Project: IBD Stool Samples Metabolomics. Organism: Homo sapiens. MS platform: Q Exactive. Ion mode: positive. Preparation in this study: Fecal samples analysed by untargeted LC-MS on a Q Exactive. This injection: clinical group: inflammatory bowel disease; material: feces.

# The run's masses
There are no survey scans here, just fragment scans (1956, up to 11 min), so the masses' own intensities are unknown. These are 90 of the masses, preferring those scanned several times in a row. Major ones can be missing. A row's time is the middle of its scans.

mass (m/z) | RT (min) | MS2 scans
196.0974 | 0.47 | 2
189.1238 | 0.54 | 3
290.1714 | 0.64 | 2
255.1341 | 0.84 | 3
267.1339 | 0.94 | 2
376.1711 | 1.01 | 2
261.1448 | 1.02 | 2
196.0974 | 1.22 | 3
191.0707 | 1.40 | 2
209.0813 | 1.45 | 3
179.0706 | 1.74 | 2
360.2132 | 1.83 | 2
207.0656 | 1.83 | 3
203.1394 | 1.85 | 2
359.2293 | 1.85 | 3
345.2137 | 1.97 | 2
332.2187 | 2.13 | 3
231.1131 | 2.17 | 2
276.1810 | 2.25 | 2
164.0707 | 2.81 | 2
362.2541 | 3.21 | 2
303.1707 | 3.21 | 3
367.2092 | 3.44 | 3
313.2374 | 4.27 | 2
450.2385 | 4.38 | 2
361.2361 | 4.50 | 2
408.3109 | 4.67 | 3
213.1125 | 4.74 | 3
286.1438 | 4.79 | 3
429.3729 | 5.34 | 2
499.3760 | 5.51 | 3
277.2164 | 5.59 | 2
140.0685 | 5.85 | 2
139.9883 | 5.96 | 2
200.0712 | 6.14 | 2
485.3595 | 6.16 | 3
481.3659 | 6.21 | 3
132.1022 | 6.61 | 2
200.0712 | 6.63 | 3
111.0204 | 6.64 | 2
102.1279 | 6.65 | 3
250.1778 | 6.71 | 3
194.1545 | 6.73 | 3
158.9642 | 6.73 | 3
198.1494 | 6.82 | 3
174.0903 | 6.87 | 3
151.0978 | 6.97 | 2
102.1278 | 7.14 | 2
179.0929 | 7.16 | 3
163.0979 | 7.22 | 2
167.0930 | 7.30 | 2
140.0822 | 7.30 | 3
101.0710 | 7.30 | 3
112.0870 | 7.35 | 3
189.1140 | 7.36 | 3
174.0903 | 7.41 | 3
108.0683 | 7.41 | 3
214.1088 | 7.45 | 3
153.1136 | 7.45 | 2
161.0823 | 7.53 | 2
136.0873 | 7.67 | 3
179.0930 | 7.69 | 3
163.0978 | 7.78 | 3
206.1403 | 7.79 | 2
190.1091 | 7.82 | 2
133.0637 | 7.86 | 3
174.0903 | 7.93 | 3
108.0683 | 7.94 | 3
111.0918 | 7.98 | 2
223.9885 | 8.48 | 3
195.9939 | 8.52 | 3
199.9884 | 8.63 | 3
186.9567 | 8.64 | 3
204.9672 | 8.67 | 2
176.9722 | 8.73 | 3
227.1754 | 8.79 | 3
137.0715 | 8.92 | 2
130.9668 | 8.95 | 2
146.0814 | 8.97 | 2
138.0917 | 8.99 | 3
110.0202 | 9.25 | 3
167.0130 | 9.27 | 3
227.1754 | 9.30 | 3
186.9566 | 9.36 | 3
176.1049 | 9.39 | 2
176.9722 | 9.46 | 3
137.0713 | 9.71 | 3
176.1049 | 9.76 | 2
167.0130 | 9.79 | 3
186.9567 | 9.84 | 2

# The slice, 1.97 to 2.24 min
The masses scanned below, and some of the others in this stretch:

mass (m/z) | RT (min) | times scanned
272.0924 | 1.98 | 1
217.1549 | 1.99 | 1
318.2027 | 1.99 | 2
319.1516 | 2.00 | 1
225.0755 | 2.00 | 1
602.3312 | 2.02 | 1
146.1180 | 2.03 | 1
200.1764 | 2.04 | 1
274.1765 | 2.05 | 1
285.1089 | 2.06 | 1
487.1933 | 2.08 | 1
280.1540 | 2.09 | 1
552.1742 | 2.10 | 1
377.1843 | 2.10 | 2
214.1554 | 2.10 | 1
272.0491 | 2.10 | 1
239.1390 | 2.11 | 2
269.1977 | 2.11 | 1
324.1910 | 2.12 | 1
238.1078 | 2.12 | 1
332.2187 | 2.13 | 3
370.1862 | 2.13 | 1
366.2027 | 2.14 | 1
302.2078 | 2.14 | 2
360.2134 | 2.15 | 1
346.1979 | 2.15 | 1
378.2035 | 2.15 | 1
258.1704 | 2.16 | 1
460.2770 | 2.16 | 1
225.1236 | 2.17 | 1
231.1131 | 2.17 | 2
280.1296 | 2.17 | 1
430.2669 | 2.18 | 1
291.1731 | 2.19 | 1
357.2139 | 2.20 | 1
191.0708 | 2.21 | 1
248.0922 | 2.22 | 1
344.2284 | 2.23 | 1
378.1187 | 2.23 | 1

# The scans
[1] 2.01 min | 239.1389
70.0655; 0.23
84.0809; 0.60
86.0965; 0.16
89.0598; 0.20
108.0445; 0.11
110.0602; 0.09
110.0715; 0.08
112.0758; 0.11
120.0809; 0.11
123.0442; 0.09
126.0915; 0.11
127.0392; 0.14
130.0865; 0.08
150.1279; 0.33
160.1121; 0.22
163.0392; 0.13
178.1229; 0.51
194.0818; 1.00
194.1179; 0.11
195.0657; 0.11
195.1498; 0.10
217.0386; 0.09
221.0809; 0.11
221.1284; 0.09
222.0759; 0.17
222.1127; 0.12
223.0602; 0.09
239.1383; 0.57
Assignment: Ion formula C12H19N2O3+; adduct and structure open.
Annotated peaks: m/z 70.0655 C4H8N+; m/z 84.0809 C5H10N+; m/z 86.0965 C5H12N+; m/z 108.0445 C6H6NO+; m/z 110.0602 C6H8NO+; m/z 112.0758 C6H10NO+; m/z 120.0809 C8H10N+; m/z 123.0442 C7H7O2+; m/z 126.0915 C7H12NO+; m/z 127.0392 C6H7O3+; m/z 130.0865 C6H12NO2+; m/z 150.1279 C10H16N+ loss of C2H3NO3; m/z 160.1121 C11H14N+ loss of CH5NO3; m/z 178.1229 C11H16NO+ loss of CH3NO2; m/z 194.0818 C10H12NO3+ loss of C2H7N; m/z 194.1179 C11H16NO2+ loss of CH3NO; m/z 195.1498 C11H19N2O+ loss of CO2; m/z 221.1284 C12H17N2O2+ loss of H2O; m/z 222.1127 C12H16NO3+ loss of NH3; m/z 239.1383 precursor

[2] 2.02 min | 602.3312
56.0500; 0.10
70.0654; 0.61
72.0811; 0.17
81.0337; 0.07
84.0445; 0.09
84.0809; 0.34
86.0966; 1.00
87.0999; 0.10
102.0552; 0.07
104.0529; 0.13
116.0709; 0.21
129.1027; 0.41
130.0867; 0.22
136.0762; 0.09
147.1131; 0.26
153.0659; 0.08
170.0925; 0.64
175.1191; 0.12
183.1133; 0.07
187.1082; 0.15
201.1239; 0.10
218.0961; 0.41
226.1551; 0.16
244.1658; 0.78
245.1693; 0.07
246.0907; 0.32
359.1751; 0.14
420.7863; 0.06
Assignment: C26H48N7O7S+; most likely C26H47N7O7S as [M+H]+. No structure assigned.
Annotated peaks: m/z 56.0500 C3H6N+; m/z 70.0654 C4H8N+; m/z 72.0811 C4H10N+; m/z 81.0337 C5H5O+; m/z 84.0445 C4H6NO+; m/z 84.0809 C5H10N+; m/z 86.0966 C5H12N+; m/z 102.0552 C4H8NO2+; m/z 104.0529 C4H10NS+; m/z 116.0709 C5H10NO2+; m/z 129.1027 C6H13N2O+; m/z 130.0867 C6H12NO2+; m/z 136.0762 C8H10NO+; m/z 147.1131 C6H15N2O2+; m/z 153.0659 C7H9N2O2+; m/z 170.0925 C7H12N3O2+; m/z 175.1191 C6H15N4O2+; m/z 183.1133 C9H15N2O2+; m/z 187.1082 C8H15N2O3+; m/z 201.1239 C9H17N2O3+; m/z 226.1551 C11H20N3O2+; m/z 244.1658 C11H22N3O3+; m/z 246.0907 C9H16N3O3S+; m/z 359.1751 C15H27N4O4S+

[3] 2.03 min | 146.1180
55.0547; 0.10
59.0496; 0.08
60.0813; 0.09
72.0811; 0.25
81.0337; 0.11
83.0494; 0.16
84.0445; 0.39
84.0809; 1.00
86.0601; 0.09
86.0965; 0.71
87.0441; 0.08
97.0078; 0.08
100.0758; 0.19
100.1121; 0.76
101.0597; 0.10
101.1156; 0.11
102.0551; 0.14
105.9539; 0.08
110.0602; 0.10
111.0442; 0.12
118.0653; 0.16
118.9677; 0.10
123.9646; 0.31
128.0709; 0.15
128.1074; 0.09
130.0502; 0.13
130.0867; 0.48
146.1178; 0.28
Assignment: Ion formula C7H16NO2+; adduct and structure open. Likely class: Carboxylic acids and derivatives.
Annotated peaks: m/z 55.0547 C4H7+ loss of C3H9NO2; m/z 59.0496 C3H7O+ loss of C4H9NO; m/z 60.0813 C3H10N+ loss of C4H6O2; m/z 72.0811 C4H10N+ loss of C3H6O2; m/z 83.0494 C5H7O+; m/z 84.0445 C4H6NO+; m/z 84.0809 C5H10N+ loss of C2H6O2; m/z 86.0601 C4H8NO+ loss of C3H8O; m/z 86.0965 C5H12N+ loss of C2H4O2; m/z 87.0441 C4H7O2+ loss of C3H9N; m/z 100.0758 C5H10NO+ loss of C2H6O; m/z 100.1121 C6H14N+ loss of CH2O2; m/z 101.0597 C5H9O2+ loss of C2H7N; m/z 102.0551 C4H8NO2+ loss of C3H8; m/z 128.1074 C7H14NO+ loss of H2O; m/z 130.0867 C6H12NO2+ loss of CH4; m/z 146.1178 precursor

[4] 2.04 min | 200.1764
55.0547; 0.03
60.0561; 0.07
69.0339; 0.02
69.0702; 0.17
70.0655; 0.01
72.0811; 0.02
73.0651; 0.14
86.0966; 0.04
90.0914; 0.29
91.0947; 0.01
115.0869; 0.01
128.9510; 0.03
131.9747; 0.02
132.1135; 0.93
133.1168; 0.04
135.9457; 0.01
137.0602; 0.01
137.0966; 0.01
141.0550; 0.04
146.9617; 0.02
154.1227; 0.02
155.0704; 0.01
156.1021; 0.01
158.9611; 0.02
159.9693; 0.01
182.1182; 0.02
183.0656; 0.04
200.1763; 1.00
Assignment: C10H22N3O+; most likely C10H21N3O as [M+H]+. No structure assigned. Likely class: Organonitrogen compounds.
Candidates for C10H21N3O [M+H]+, with the chance of each: 0.13 CC(C)=CCNC(=N)NCCCCO (in silico); 0.03 CC(C)=CCN(CCCCO)C(=N)N (in silico); 0.84 not listed
Annotated peaks: m/z 69.0702 C5H9+; m/z 73.0651 C4H9O+; m/z 86.0966 C5H12N+; m/z 90.0914 C4H12NO+; m/z 132.1135 C5H14N3O+ loss of C5H8; m/z 200.1763 precursor

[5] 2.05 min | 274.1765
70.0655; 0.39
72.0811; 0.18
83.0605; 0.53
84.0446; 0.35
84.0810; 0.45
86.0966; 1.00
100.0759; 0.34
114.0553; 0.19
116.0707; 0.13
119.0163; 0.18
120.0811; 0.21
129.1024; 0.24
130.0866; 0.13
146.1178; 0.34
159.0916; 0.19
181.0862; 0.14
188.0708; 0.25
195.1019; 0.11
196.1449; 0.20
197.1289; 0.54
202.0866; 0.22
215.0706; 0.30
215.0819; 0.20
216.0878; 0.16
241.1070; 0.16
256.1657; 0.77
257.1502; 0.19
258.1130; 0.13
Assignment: C12H24N3O4+; most likely C12H23N3O4 as [M+H]+. No structure assigned.
Annotated peaks: m/z 70.0655 C4H8N+; m/z 72.0811 C4H10N+; m/z 83.0605 C4H7N2+; m/z 84.0446 C4H6NO+; m/z 84.0810 C5H10N+; m/z 86.0966 C5H12N+; m/z 100.0759 C5H10NO+; m/z 114.0553 C5H8NO2+; m/z 116.0707 C5H10NO2+; m/z 120.0811 C8H10N+; m/z 129.1024 C6H13N2O+; m/z 130.0866 C6H12NO2+; m/z 146.1178 C7H16NO2+; m/z 159.0916 C10H11N2+; m/z 181.0862 C10H13O3+; m/z 195.1019 C11H15O3+; m/z 196.1449 C10H18N3O+ loss of C2H6O3; m/z 197.1289 C10H17N2O2+ loss of C2H7NO2; m/z 256.1657 C12H22N3O3+ loss of H2O; m/z 257.1502 C12H21N2O4+ loss of NH3

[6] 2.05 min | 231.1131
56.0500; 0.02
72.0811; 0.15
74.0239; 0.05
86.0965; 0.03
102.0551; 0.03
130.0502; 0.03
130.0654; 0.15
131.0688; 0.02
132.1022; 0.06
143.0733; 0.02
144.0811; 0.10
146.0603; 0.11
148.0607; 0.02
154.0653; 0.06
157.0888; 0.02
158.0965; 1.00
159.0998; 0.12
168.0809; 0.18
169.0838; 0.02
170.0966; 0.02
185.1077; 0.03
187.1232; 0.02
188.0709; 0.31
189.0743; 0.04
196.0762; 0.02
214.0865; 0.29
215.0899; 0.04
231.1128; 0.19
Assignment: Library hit: Tetrahydroharman-3-carboxylic acid; C13H14N2O2; [M+H]+; CC1NC(C(=O)O)Cc2c1[nH]c1ccccc21.
Annotated peaks: m/z 56.0500 C3H6N+; m/z 74.0239 C2H4NO2+; m/z 102.0551 C4H8NO2+; m/z 130.0654 C9H8N+ indolylmethyl (quinolinium); m/z 144.0811 C10H10N+ loss of C3H5NO2; m/z 146.0603 C9H8NO+ loss of C4H7NO; m/z 154.0653 C11H8N+ loss of C2H7NO2; m/z 158.0965 C11H12N+ loss of C2H3NO2; m/z 168.0809 C12H10N+ loss of CH5NO2; m/z 170.0966 C12H12N+ loss of CH3NO2; m/z 185.1077 C12H13N2+ loss of CH2O2; m/z 187.1232 C12H15N2+ loss of CO2; m/z 188.0709 C11H10NO2+ loss of C2H5N; m/z 196.0762 C13H10NO+ loss of H2O + NH3; m/z 214.0865 C13H12NO2+ loss of NH3; m/z 231.1128 precursor

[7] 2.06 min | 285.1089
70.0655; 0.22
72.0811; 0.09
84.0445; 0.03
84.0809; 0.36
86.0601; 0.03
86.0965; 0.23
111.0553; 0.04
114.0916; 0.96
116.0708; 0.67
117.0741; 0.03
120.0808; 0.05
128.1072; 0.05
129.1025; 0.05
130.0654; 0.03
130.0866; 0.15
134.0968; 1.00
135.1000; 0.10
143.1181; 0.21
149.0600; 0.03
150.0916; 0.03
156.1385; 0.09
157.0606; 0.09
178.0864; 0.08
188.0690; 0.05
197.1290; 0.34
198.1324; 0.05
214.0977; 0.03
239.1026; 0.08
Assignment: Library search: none. Formula candidates: C12H17N2O6+ 0.70. Top candidate: [M+H]+ of C12H16N2O6. Under C12H17N2O6+: peaks explained: 239.1026 C11H15N2O4+, 197.1290 C10H17N2O2+, 178.0864 C10H12NO2+, 157.0606 C6H9N2O3+, 134.0968 C9H12N+, 130.0866 C6H12NO2+, 129.1025 C6H13N2O+, 128.1072 C7H14NO+, 120.0808 C8H10N+, 116.0708 C5H10NO2+, 114.0916 C6H12NO+, 86.0965 C5H12N+, 84.0809 C5H10N+, 72.0811 C4H10N+, 70.0655 C4H8N+.

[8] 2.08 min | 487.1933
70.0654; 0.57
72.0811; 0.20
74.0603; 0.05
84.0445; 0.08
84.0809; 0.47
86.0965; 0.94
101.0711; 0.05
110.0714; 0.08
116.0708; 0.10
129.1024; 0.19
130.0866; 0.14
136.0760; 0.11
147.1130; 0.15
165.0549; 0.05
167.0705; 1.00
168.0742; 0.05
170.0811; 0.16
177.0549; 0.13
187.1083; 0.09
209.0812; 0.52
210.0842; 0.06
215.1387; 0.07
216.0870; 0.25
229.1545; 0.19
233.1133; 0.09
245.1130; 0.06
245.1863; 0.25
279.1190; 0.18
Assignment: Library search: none. Formula candidates: C21H31N2O11+ 0.30. Low-mass fragments fit 170.0811 C8H12NO3+, 147.1130 C6H15N2O2+, 136.0760 C8H10NO+, 130.0866 C6H12NO2+, 129.1024 C6H13N2O+, 116.0708 C5H10NO2+, 110.0714 C5H8N3+, 101.0711 C4H9N2O+, 86.0965 C5H12N+, 84.0809 C5H10N+, 84.0445 C4H6NO+, 72.0811 C4H10N+, 70.0654 C4H8N+. Commonly read as 86.0965 (leucine or isoleucine immonium), 84.0809 (lysine or pipecolate immonium), 70.0654 (proline immonium), though other structures fit.

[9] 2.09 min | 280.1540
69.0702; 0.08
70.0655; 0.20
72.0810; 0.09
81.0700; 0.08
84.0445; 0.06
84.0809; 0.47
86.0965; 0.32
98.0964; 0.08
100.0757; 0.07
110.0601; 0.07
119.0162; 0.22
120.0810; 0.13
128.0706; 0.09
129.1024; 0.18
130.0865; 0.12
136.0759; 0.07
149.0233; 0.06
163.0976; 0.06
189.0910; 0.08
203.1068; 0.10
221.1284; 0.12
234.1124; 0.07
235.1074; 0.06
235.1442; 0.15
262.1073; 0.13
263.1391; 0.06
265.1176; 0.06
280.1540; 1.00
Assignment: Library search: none. No formula scored well. Mass differences fit C2H6O to 234.1124, C3H9NO2 to 189.0910. Low-mass fragments fit 136.0759 C8H10NO+, 130.0865 C6H12NO2+, 129.1024 C6H13N2O+, 128.0706 C6H10NO2+, 120.0810 C8H10N+, 110.0601 C6H8NO+, 100.0757 C5H10NO+, 98.0964 C6H12N+, 86.0965 C5H12N+, 84.0809 C5H10N+, 84.0445 C4H6NO+, 81.0700 C6H9+, 72.0810 C4H10N+, 70.0655 C4H8N+, 69.0702 C5H9+. Commonly read as 136.0759 (tyrosine immonium), 120.0810 (phenylalanine immonium), 86.0965 (leucine or isoleucine immonium), though other structures fit.

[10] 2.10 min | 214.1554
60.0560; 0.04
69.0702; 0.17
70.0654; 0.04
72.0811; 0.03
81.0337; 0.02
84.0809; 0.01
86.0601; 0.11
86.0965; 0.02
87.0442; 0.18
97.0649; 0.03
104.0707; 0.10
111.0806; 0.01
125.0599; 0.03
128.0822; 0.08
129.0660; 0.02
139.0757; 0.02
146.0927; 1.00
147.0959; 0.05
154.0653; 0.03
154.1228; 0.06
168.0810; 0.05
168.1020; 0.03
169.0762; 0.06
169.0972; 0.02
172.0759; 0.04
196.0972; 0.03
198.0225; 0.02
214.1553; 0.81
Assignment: C10H20N3O2+; most likely C10H19N3O2 as [M+H]+. No structure assigned.
Candidates for C10H19N3O2 [M+H]+, with the chance of each: 0.21 CC(C)=CCNC(N)=NCCCC(=O)O; 0.10 N-(3-carboxypropyl)-N-(3-methyl-2-butenyl) guanidine, CC(C)=CCN(CCCC(=O)O)C(=N)N; 0.06 CC(C)=CCOC(=O)CCCN=C(N)N (in silico); 0.63 not listed
Annotated peaks: m/z 69.0702 C5H9+; m/z 86.0601 C4H8NO+; m/z 87.0442 C4H7O2+; m/z 104.0707 C4H10NO2+; m/z 128.0822 C5H10N3O+ loss of C5H10O; m/z 146.0927 C5H12N3O2+ loss of C5H8; m/z 154.1228 C9H16NO+ loss of CH4N2O; m/z 214.1553 precursor

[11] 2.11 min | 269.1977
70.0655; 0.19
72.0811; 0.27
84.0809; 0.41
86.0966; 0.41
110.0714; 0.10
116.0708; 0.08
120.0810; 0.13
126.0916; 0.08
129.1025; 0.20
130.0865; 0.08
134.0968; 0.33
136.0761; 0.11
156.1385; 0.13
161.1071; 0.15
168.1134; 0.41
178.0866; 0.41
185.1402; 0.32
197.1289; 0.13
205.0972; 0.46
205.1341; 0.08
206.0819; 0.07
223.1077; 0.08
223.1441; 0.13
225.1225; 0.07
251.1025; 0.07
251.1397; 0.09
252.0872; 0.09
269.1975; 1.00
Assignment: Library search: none. No formula scored well. Low-mass fragments fit 168.1134 C8H14N3O+, 161.1071 C10H13N2+, 156.1385 C9H18NO+, 136.0761 C8H10NO+, 134.0968 C9H12N+, 130.0865 C6H12NO2+, 129.1025 C6H13N2O+, 126.0916 C7H12NO+, 120.0810 C8H10N+, 116.0708 C5H10NO2+, 110.0714 C5H8N3+, 86.0966 C5H12N+, 84.0809 C5H10N+, 72.0811 C4H10N+, 70.0655 C4H8N+. Commonly read as 136.0761 (tyrosine immonium), 120.0810 (phenylalanine immonium), 110.0714 (histidine immonium), though other structures fit.

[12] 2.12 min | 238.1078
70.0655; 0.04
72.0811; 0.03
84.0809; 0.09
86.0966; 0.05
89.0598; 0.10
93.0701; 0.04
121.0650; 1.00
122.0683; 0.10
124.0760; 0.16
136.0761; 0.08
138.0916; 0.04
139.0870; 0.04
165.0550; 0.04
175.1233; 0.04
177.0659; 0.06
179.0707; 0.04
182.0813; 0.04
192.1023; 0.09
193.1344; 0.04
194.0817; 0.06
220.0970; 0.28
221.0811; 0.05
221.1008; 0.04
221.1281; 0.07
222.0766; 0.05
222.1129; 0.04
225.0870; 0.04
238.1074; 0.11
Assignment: C12H16NO4+; most likely C12H15NO4 as [M+H]+. No structure assigned.
Candidates for C12H15NO4 [M+H]+, with the chance of each: 0.45 4-[2-(4-hydroxyphenyl)ethylamino]-4-oxobutanoic acid, O=C(O)CCC(=O)NCCc1ccc(O)cc1; 0.05 CC(C(=O)O)C(=O)NCCc1ccc(O)cc1; 0.50 not listed
Annotated peaks: m/z 70.0655 C4H8N+; m/z 84.0809 C5H10N+; m/z 86.0966 C5H12N+; m/z 89.0598 C4H9O2+; m/z 121.0650 C8H9O+; m/z 124.0760 C7H10NO+; m/z 136.0761 C8H10NO+; m/z 179.0707 C10H11O3+ loss of C2H5NO; m/z 192.1023 C11H14NO2+ loss of CH2O2; m/z 194.0817 C10H12NO3+ loss of C2H4O; m/z 220.0970 C12H14NO3+ loss of H2O; m/z 221.0811 C12H13O4+ loss of NH3; m/z 222.0766 C11H12NO4+ loss of CH4; m/z 238.1074 precursor

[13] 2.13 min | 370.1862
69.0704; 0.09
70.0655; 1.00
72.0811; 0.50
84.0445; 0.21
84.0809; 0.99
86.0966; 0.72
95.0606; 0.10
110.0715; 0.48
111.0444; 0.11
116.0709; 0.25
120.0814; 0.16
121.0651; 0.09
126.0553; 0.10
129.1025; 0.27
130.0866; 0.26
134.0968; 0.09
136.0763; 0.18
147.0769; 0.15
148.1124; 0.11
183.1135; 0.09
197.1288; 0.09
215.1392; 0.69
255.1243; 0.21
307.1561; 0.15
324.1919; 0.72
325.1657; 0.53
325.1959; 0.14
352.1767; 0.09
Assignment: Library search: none. No formula scored well. Mass differences fit CH3NO to 325.1657. Low-mass fragments fit 148.1124 C10H14N+, 147.0769 C5H11N2O3+, 136.0763 C8H10NO+, 134.0968 C9H12N+, 130.0866 C6H12NO2+, 129.1025 C6H13N2O+, 126.0553 C6H8NO2+, 121.0651 C8H9O+, 120.0814 C8H10N+, 116.0709 C5H10NO2+, 111.0444 C6H7O2+, 110.0715 C5H8N3+, 95.0606 C5H7N2+, 86.0966 C5H12N+, 84.0809 C5H10N+, 84.0445 C4H6NO+, 72.0811 C4H10N+, 70.0655 C4H8N+, 69.0704 C5H9+. Commonly read as 136.0763 (tyrosine immonium), 120.0814 (phenylalanine immonium), 110.0715 (histidine immonium), though other structures fit.

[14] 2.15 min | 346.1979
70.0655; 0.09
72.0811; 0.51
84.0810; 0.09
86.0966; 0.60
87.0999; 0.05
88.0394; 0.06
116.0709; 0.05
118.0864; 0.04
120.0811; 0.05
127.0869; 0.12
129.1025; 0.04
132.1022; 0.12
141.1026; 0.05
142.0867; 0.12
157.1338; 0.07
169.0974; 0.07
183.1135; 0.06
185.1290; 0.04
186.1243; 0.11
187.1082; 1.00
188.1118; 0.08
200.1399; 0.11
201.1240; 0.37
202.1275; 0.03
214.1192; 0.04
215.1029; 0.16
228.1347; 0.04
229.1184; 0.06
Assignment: C15H28N3O6+; most likely C15H27N3O6 as [M+H]+. No structure assigned.
Candidates for C15H27N3O6 [M+H]+, with the chance of each: 0.09 Val-Asp-Ile, CCC(C)C(NC(=O)C(CC(=O)O)NC(=O)C(N)C(C)C)C(=O)O; 0.07 Val-Asp-Leu, CC(C)CC(NC(=O)C(CC(=O)O)NC(=O)C(N)C(C)C)C(=O)O; 0.84 not listed
Annotated peaks: m/z 70.0655 C4H8N+; m/z 72.0811 C4H10N+; m/z 84.0810 C5H10N+; m/z 86.0966 C5H12N+; m/z 88.0394 C3H6NO2+; m/z 116.0709 C5H10NO2+; m/z 120.0811 C8H10N+; m/z 127.0869 C6H11N2O+; m/z 132.1022 C6H14NO2+; m/z 141.1026 C7H13N2O+; m/z 142.0867 C7H12NO2+; m/z 157.1338 C8H17N2O+; m/z 169.0974 C8H13N2O2+; m/z 183.1135 C9H15N2O2+; m/z 185.1290 C9H17N2O2+; m/z 186.1243 C8H16N3O2+; m/z 187.1082 C8H15N2O3+; m/z 200.1399 C9H18N3O2+; m/z 201.1240 C9H17N2O3+; m/z 214.1192 C9H16N3O3+; m/z 215.1029 C9H15N2O4+; m/z 229.1184 C10H17N2O4+

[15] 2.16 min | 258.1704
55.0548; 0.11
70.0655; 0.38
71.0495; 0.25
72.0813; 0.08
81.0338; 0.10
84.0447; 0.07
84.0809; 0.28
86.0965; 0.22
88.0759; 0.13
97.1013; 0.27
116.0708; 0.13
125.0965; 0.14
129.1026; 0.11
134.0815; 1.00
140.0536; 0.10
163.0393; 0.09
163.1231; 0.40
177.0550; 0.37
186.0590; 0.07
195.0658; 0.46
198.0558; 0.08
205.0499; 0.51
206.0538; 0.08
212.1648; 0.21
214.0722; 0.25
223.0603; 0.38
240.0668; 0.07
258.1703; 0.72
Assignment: Ion formula probably C13H24NO4+.
Annotated peaks: m/z 55.0548 C4H7+; m/z 70.0655 C4H8N+; m/z 71.0495 C4H7O+; m/z 72.0813 C4H10N+; m/z 81.0338 C5H5O+; m/z 84.0447 C4H6NO+; m/z 84.0809 C5H10N+; m/z 86.0965 C5H12N+; m/z 88.0759 C4H10NO+; m/z 97.1013 C7H13+; m/z 116.0708 C5H10NO2+; m/z 125.0965 C8H13O+; m/z 134.0815 C5H12NO3+; m/z 212.1648 C12H22NO2+ loss of CH2O2; m/z 258.1703 precursor

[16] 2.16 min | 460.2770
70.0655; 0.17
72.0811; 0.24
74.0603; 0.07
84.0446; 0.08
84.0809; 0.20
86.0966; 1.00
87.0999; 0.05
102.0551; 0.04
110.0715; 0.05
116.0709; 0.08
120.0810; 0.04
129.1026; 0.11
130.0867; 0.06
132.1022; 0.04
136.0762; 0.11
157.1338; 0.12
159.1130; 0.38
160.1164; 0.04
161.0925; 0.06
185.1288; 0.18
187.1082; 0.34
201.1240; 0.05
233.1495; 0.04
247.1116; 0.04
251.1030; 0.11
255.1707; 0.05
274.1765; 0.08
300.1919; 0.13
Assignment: C20H38N5O7+; most likely C20H37N5O7 as [M+H]+. No structure assigned.
Candidates for C20H37N5O7 [M+H]+, with the chance of each: 0.11 CCC(C)C(NC(=O)C(NC(=O)C(N)CO)C(C)C)C(=O)NC(C)C(=O)NC(C)C(=O)O (in silico); 0.89 not listed
Annotated peaks: m/z 70.0655 C4H8N+; m/z 72.0811 C4H10N+; m/z 74.0603 C3H8NO+; m/z 84.0446 C4H6NO+; m/z 84.0809 C5H10N+; m/z 86.0966 C5H12N+; m/z 102.0551 C4H8NO2+; m/z 110.0715 C5H8N3+; m/z 116.0709 C5H10NO2+; m/z 120.0810 C8H10N+; m/z 129.1026 C6H13N2O+; m/z 130.0867 C6H12NO2+; m/z 132.1022 C6H14NO2+; m/z 136.0762 C8H10NO+; m/z 157.1338 C8H17N2O+; m/z 159.1130 C7H15N2O2+; m/z 161.0925 C6H13N2O3+; m/z 185.1288 C9H17N2O2+; m/z 187.1082 C8H15N2O3+; m/z 201.1240 C9H17N2O3+; m/z 251.1030 C12H15N2O4+; m/z 255.1707 C13H23N2O3+; m/z 274.1765 C12H24N3O4+; m/z 300.1919 C14H26N3O4+

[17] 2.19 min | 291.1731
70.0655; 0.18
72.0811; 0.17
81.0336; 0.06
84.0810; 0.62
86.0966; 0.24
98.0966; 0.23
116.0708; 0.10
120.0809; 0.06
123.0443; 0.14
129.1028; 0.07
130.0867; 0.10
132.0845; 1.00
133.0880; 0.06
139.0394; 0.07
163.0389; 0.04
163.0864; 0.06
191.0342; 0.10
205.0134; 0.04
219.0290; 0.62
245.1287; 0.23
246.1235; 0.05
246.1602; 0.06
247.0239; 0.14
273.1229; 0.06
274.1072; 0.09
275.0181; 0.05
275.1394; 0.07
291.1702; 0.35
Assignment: C13H27N2O3S+; most likely C13H26N2O3S as [M+H]+. No structure assigned. This scan alone may not settle the call.
Annotated peaks: m/z 70.0655 C4H8N+; m/z 72.0811 C4H10N+; m/z 81.0336 C5H5O+; m/z 84.0810 C5H10N+; m/z 86.0966 C5H12N+; m/z 98.0966 C6H12N+; m/z 116.0708 C5H10NO2+; m/z 120.0809 C8H10N+; m/z 123.0443 C7H7O2+; m/z 129.1028 C6H13N2O+; m/z 130.0867 C6H12NO2+; m/z 132.0845 C6H14NS+; m/z 139.0394 C7H7O3+

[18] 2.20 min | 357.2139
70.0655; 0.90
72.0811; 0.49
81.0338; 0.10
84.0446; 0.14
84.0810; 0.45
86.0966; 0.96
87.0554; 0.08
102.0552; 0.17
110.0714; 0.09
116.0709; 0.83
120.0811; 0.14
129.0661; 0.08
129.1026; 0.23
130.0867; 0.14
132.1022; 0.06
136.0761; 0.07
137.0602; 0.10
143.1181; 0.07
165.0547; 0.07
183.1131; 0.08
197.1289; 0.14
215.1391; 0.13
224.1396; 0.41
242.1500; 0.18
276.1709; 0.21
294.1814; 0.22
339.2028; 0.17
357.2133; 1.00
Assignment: C16H29N4O5+; most likely C16H28N4O5 as [M+H]+. No structure assigned.
Candidates for C16H28N4O5 [M+H]+, with the chance of each: 0.07 Gln-Ile-Pro, CCC(C)C(NC(=O)C(N)CCC(N)=O)C(=O)N1CCCC1C(=O)O; 0.07 Gln-Leu-Pro, CC(C)CC(NC(=O)C(N)CCC(N)=O)C(=O)N1CCCC1C(=O)O; 0.86 not listed
Annotated peaks: m/z 70.0655 C4H8N+; m/z 72.0811 C4H10N+; m/z 81.0338 C5H5O+; m/z 84.0446 C4H6NO+; m/z 84.0810 C5H10N+; m/z 86.0966 C5H12N+; m/z 87.0554 C3H7N2O+; m/z 102.0552 C4H8NO2+; m/z 110.0714 C5H8N3+; m/z 116.0709 C5H10NO2+; m/z 120.0811 C8H10N+; m/z 129.0661 C5H9N2O2+; m/z 129.1026 C6H13N2O+; m/z 130.0867 C6H12NO2+; m/z 132.1022 C6H14NO2+; m/z 136.0761 C8H10NO+; m/z 137.0602 C8H9O2+; m/z 143.1181 C7H15N2O+; m/z 165.0547 C9H9O3+; m/z 183.1131 C9H15N2O2+; m/z 197.1289 C10H17N2O2+; m/z 215.1391 C10H19N2O3+; m/z 224.1396 C11H18N3O2+; m/z 242.1500 C11H20N3O3+; m/z 276.1709 C15H22N3O2+; m/z 294.1814 C15H24N3O3+ loss of CH5NO2; m/z 339.2028 C16H27N4O4+ loss of H2O; m/z 357.2133 precursor

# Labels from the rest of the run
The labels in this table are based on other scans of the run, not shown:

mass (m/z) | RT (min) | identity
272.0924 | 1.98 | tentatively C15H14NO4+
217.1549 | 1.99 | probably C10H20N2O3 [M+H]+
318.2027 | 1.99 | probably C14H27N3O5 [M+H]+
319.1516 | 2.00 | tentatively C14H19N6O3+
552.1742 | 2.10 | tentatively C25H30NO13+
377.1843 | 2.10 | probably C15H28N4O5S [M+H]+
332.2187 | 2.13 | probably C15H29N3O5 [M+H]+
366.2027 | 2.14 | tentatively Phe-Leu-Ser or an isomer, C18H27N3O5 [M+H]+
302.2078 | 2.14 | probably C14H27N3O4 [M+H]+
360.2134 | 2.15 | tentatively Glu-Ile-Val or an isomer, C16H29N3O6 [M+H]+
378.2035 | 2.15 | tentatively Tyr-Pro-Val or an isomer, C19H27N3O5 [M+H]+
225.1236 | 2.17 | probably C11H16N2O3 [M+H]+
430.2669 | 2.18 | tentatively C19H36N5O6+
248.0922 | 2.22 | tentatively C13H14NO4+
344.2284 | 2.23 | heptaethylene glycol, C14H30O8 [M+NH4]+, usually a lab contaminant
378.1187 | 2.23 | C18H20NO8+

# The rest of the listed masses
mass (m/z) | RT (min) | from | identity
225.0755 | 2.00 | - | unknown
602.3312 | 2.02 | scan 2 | probably C26H47N7O7S [M+H]+
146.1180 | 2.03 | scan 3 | C7H16NO2+
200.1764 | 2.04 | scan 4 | probably C10H21N3O [M+H]+
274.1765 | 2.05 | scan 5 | probably C12H23N3O4 [M+H]+
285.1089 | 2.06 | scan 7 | unknown
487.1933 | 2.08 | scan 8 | unknown
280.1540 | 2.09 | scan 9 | unknown
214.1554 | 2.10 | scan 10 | probably C10H19N3O2 [M+H]+
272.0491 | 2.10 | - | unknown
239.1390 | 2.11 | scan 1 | C12H19N2O3+
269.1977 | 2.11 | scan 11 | unknown
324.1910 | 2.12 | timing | probably [M+Na]+ of the molecule that gives 302.2078 (C14H27N3O4)
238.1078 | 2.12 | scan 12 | probably C12H15NO4 [M+H]+
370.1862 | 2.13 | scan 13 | unknown
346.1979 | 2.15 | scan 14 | probably C15H27N3O6 [M+H]+
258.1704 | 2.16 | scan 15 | tentatively C13H24NO4+
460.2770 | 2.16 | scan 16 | probably C20H37N5O7 [M+H]+
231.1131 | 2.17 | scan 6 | putatively Tetrahydroharman-3-carboxylic acid, C13H14N2O2 [M+H]+
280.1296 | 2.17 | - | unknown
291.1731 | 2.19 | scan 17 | probably C13H26N2O3S [M+H]+
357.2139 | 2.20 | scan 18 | probably C16H28N4O5 [M+H]+
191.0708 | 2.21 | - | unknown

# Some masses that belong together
- At 2.14 min, 2 masses probably come from one molecule, C14H27N3O4: 302.2078 [M+H]+ and 324.1910 [M+Na]+.